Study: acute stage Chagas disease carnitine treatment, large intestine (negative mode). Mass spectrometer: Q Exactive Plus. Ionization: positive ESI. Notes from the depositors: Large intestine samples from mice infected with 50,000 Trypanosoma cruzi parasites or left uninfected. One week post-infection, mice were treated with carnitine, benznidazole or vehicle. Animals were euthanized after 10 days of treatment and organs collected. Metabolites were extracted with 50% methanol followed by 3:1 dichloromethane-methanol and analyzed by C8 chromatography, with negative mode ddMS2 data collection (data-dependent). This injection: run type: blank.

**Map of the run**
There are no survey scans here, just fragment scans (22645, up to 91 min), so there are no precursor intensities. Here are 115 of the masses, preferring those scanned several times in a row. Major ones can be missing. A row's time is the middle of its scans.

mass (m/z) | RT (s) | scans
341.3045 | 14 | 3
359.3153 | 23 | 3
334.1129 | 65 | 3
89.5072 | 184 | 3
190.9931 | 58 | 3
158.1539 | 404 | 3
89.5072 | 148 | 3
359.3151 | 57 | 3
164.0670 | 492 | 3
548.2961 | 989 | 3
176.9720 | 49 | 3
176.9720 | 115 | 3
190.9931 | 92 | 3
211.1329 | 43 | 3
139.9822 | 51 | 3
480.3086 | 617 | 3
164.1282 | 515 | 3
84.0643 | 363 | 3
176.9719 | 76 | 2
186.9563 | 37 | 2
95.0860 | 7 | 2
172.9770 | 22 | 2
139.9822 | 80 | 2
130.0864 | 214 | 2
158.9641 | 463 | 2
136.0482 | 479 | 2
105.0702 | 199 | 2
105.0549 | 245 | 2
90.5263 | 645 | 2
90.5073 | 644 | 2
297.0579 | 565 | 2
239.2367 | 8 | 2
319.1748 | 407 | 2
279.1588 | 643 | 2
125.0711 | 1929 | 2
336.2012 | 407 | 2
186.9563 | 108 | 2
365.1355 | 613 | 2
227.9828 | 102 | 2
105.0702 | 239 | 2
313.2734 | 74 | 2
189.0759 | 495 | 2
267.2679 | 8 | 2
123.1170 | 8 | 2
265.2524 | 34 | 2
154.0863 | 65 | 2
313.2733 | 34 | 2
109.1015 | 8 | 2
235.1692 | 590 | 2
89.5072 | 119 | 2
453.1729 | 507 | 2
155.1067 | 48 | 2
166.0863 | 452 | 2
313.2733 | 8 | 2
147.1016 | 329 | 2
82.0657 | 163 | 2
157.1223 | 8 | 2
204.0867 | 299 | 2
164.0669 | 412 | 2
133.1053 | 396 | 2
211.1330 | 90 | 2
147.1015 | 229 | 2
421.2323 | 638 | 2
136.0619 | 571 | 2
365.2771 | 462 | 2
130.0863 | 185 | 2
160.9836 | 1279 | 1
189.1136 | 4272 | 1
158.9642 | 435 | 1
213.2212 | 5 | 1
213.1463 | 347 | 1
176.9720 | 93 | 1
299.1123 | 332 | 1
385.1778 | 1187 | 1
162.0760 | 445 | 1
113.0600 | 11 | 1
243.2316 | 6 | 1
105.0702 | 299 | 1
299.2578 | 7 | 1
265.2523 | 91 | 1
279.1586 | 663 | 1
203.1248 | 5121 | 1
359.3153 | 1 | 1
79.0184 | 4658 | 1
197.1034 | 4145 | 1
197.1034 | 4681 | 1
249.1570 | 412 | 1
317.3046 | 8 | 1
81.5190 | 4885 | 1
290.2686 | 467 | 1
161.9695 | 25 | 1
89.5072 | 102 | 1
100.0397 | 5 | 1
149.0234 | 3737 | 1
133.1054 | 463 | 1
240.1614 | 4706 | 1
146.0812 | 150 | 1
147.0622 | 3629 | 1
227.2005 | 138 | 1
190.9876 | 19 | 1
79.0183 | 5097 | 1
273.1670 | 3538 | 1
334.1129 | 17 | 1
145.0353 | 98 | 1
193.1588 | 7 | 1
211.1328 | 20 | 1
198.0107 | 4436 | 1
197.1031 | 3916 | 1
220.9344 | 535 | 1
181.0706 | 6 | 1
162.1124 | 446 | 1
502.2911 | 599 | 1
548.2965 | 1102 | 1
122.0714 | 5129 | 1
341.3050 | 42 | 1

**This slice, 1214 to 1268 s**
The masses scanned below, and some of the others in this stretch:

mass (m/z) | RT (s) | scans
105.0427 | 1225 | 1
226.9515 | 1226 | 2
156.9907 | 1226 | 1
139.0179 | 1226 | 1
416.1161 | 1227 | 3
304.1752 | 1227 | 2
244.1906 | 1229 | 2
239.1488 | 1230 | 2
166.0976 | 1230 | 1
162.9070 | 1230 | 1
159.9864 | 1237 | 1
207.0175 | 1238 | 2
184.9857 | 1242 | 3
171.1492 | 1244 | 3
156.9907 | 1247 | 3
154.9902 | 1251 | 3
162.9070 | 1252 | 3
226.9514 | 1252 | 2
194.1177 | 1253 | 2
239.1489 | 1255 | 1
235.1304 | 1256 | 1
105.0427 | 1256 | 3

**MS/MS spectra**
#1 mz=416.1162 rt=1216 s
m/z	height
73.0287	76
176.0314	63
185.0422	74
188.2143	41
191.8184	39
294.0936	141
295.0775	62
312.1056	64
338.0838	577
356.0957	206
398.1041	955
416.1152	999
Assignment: Ion C15H23NNaO11+, likely [M+Na]+ of C15H23NO11; structure open.

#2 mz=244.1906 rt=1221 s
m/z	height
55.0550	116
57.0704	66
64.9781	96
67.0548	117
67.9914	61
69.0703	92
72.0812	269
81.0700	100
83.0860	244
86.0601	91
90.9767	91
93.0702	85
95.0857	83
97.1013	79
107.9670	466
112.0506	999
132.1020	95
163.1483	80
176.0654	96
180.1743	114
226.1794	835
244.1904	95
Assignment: Composition C13H26NO3+; not identified further.
Peaks: 55.0550 = C4H7+; 57.0704 = C4H9+; 67.0548 = C5H7+; 69.0703 = C5H9+; 72.0812 = C4H10N+; 81.0700 = C6H9+; 83.0860 = C6H11+; 86.0601 = C4H8NO+; 93.0702 = C7H9+; 95.0857 = C7H11+; 97.1013 = C7H13+; 132.1020 = C6H14NO2+; 163.1483 = C12H19+; 180.1743 = C12H22N+; 226.1794 = C13H24NO2+; 244.1904 = precursor

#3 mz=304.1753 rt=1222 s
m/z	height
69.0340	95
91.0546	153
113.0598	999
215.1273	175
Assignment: Likely C=C(C)C(=O)OCCOCCOCCOC(=O)C(=C)C (C14H22O6, [M+NH4]+).
Possible structures for C14H22O6 [M+NH4]+ (probability): C=C(C)C(=O)OCCOCCOCCOC(=O)C(=C)C (74%); none of these (26%)
Peaks: 69.0340 = C4H5O+ (piece *C(=O)C(=C)C); 91.0546 = C7H7+; 113.0598 = C6H9O2+ (piece *CCOC(=O)C(=C)C); 215.1273 = C11H19O4+

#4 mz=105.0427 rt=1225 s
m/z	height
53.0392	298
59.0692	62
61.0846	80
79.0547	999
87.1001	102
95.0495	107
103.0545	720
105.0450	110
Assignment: No annotation.

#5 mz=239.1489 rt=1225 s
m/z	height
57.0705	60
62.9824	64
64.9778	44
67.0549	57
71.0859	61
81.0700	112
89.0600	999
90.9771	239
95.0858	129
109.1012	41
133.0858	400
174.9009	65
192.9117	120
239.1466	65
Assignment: Likely pentaethylene glycol, OCCOCCOCCOCCOCCO or a close isomer (C10H22O6, [M+H]+).
Possible structures for C10H22O6 [M+H]+ (probability): pentaethylene glycol, OCCOCCOCCOCCOCCO (43%); none of these (57%)
Peaks: 57.0705 = C4H9+; 67.0549 = C5H7+; 71.0859 = C5H11+; 81.0700 = C6H9+; 89.0600 = C4H9O2+; 95.0858 = C7H11+; 109.1012 = C8H13+; 133.0858 = C6H13O3+; 239.1466 = precursor

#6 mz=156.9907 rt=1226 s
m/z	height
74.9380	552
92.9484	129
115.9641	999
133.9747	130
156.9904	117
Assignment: Likely inorganic or metal-containing ion.

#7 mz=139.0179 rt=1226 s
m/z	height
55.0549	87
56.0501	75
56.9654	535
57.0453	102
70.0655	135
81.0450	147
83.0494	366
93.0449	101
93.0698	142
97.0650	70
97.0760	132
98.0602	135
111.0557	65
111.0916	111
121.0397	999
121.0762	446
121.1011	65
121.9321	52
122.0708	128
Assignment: No annotation.

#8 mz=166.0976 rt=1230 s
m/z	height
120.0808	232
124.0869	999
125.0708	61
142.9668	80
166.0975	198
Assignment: Ion C8H12N3O+, likely [M+H]+ of C8H11N3O; structure open.
Peaks: 124.0869 = C6H10N3+; 125.0708 = C6H9N2O+; 166.0975 = precursor

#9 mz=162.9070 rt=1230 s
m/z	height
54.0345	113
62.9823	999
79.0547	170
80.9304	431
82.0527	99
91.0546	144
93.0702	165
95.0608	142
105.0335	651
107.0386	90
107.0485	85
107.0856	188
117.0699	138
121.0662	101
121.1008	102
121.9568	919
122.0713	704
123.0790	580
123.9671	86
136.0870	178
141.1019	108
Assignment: Unassigned.

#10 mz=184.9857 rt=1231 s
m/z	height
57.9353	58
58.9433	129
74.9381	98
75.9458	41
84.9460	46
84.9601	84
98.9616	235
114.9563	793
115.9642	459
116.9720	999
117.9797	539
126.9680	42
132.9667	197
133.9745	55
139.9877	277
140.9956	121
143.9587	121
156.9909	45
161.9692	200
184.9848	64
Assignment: Likely inorganic or metal-containing ion.

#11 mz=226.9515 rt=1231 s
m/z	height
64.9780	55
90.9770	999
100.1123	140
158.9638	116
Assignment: Likely salt cluster ion.

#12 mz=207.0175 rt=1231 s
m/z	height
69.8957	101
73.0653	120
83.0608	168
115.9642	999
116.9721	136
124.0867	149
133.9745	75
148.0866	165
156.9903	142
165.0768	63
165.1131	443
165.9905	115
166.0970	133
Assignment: Low-mass fragments fit 83.0608 C4H7N2+.

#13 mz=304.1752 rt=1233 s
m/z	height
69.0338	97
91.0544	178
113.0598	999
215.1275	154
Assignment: Composition C14H26NO6+; not identified further. Class: Carboxylic acids and derivatives.
Peaks: 69.0338 = C4H5O+; 91.0544 = C7H7+; 113.0598 = C6H9O2+; 215.1275 = C11H19O4+

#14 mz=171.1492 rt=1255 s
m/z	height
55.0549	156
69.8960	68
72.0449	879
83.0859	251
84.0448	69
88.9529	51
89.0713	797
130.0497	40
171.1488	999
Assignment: Ion C9H19N2O+, likely [M+H]+ of C9H18N2O; structure open.
Possible structures for C9H18N2O [M+H]+ (probability): 3-Cyclohexyl-1,1-dimethylurea, CN(C)C(=O)NC1CCCCC1 (35%); none of these (65%)
Peaks: 55.0549 = C4H7+; 72.0449 = C3H6NO+; 83.0859 = C6H11+; 84.0448 = C4H6NO+; 89.0713 = C3H9N2O+; 171.1488 = precursor

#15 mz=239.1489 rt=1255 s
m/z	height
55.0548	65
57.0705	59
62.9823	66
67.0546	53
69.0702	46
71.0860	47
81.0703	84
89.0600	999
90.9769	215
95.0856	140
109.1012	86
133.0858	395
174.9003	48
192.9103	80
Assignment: Likely pentaethylene glycol, OCCOCCOCCOCCOCCO or a close isomer (C10H22O6, [M+H]+).
Possible structures for C10H22O6 [M+H]+ (probability): pentaethylene glycol, OCCOCCOCCOCCOCCO (43%); none of these (57%)
Peaks: 55.0548 = C4H7+; 57.0705 = C4H9+; 67.0546 = C5H7+; 69.0702 = C5H9+; 71.0860 = C5H11+; 81.0703 = C6H9+; 89.0600 = C4H9O2+; 95.0856 = C7H11+; 109.1012 = C8H13+; 133.0858 = C6H13O3+

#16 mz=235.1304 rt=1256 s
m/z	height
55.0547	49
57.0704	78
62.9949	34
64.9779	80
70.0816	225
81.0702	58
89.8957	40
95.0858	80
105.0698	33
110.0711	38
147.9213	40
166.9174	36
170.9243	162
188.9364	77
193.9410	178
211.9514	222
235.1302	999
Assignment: Low-mass fragments fit 110.0711 C5H8N3+, 95.0858 C7H11+, 81.0702 C6H9+, 55.0547 C4H7+. Commonly read as 110.0711 (histidine immonium), though other structures fit.

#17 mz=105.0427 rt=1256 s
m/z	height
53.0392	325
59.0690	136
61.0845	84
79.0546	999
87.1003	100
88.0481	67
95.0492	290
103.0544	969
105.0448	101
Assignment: No annotation.

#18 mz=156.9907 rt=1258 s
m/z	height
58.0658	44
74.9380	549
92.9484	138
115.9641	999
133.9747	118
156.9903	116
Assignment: Likely inorganic or metal-containing ion.

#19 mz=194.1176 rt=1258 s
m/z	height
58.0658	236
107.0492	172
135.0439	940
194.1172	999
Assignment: Tentatively (4-carboxyphenyl)methyl-trimethylazanium, C[N+](C)(C)Cc1ccc(C(=O)O)cc1 (C11H16NO2, [M]+).
Possible structures for C11H16NO2 [M]+ (probability): (4-carboxyphenyl)methyl-trimethylazanium, C[N+](C)(C)Cc1ccc(C(=O)O)cc1 (58%); (3-carboxyphenyl)methyl-trimethylazanium, C[N+](C)(C)Cc1cccc(C(=O)O)c1 (6%); none of these (36%)
Peaks: 58.0658 = C3H8N+; 107.0492 = C7H7O+; 135.0439 = C8H7O2+; 194.1172 = precursor

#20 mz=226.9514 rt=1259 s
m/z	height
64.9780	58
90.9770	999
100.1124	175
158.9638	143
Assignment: Likely salt cluster ion.

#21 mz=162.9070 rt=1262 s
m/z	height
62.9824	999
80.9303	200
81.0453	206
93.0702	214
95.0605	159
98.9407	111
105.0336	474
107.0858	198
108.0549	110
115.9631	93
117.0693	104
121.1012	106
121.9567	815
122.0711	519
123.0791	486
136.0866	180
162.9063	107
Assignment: Unknown.

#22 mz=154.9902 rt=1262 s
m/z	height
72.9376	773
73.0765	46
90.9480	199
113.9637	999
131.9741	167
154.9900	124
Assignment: Likely inorganic or metal-containing ion.

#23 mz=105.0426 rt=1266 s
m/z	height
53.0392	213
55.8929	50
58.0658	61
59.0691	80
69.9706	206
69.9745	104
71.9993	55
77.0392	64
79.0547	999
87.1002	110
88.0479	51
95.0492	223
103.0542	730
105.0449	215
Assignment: No confident match or formula.

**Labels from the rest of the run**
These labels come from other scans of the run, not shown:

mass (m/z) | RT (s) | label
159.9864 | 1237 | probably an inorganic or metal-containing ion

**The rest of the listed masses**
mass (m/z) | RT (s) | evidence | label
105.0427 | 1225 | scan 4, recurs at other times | unknown (perhaps background, or a peak's tail)
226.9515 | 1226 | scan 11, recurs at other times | probably a salt cluster ion (perhaps background, or a peak's tail)
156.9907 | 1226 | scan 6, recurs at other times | probably an inorganic or metal-containing ion (perhaps background, or a peak's tail)
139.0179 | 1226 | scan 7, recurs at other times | unknown (perhaps background, or a peak's tail)
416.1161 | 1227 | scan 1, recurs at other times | probably C15H23NO11 [M+Na]+ (perhaps background, or a peak's tail)
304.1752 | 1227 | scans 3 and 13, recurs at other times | likely C=C(C)C(=O)OCCOCCOCCOC(=O)C(=C)C, C14H22O6 [M+NH4]+, usually a lab contaminant (perhaps background, or a peak's tail)
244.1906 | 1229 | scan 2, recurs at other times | C13H26NO3+ (perhaps background, or a peak's tail)
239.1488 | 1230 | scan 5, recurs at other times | likely pentaethylene glycol or an isomer, C10H22O6 [M+H]+, usually a lab contaminant (perhaps background, or a peak's tail)
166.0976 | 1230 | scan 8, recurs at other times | probably C8H11N3O [M+H]+ (perhaps background, or a peak's tail)
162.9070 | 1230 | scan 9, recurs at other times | unknown (perhaps background, or a peak's tail)
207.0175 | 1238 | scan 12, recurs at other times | unknown (perhaps background, or a peak's tail)
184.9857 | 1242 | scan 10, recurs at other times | probably an inorganic or metal-containing ion (perhaps background, or a peak's tail)
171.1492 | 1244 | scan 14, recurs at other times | probably C9H18N2O [M+H]+ (perhaps background, or a peak's tail)
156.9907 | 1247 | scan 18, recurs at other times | probably an inorganic or metal-containing ion (perhaps background, or a peak's tail)
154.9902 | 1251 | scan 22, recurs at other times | probably an inorganic or metal-containing ion (perhaps background, or a peak's tail)
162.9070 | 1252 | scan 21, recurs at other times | unknown (perhaps background, or a peak's tail)
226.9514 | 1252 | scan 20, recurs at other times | probably a salt cluster ion (perhaps background, or a peak's tail)
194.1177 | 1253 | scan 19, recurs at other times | tentatively (4-carboxyphenyl)methyl-trimethylazanium, C11H16NO2 [M]+, usually a lab contaminant (perhaps background, or a peak's tail)
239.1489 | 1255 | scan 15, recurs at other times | likely pentaethylene glycol or an isomer, C10H22O6 [M+H]+, usually a lab contaminant (perhaps background, or a peak's tail)
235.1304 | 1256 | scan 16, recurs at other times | unknown (perhaps background, or a peak's tail)
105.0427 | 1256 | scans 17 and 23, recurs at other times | unknown (perhaps background, or a peak's tail)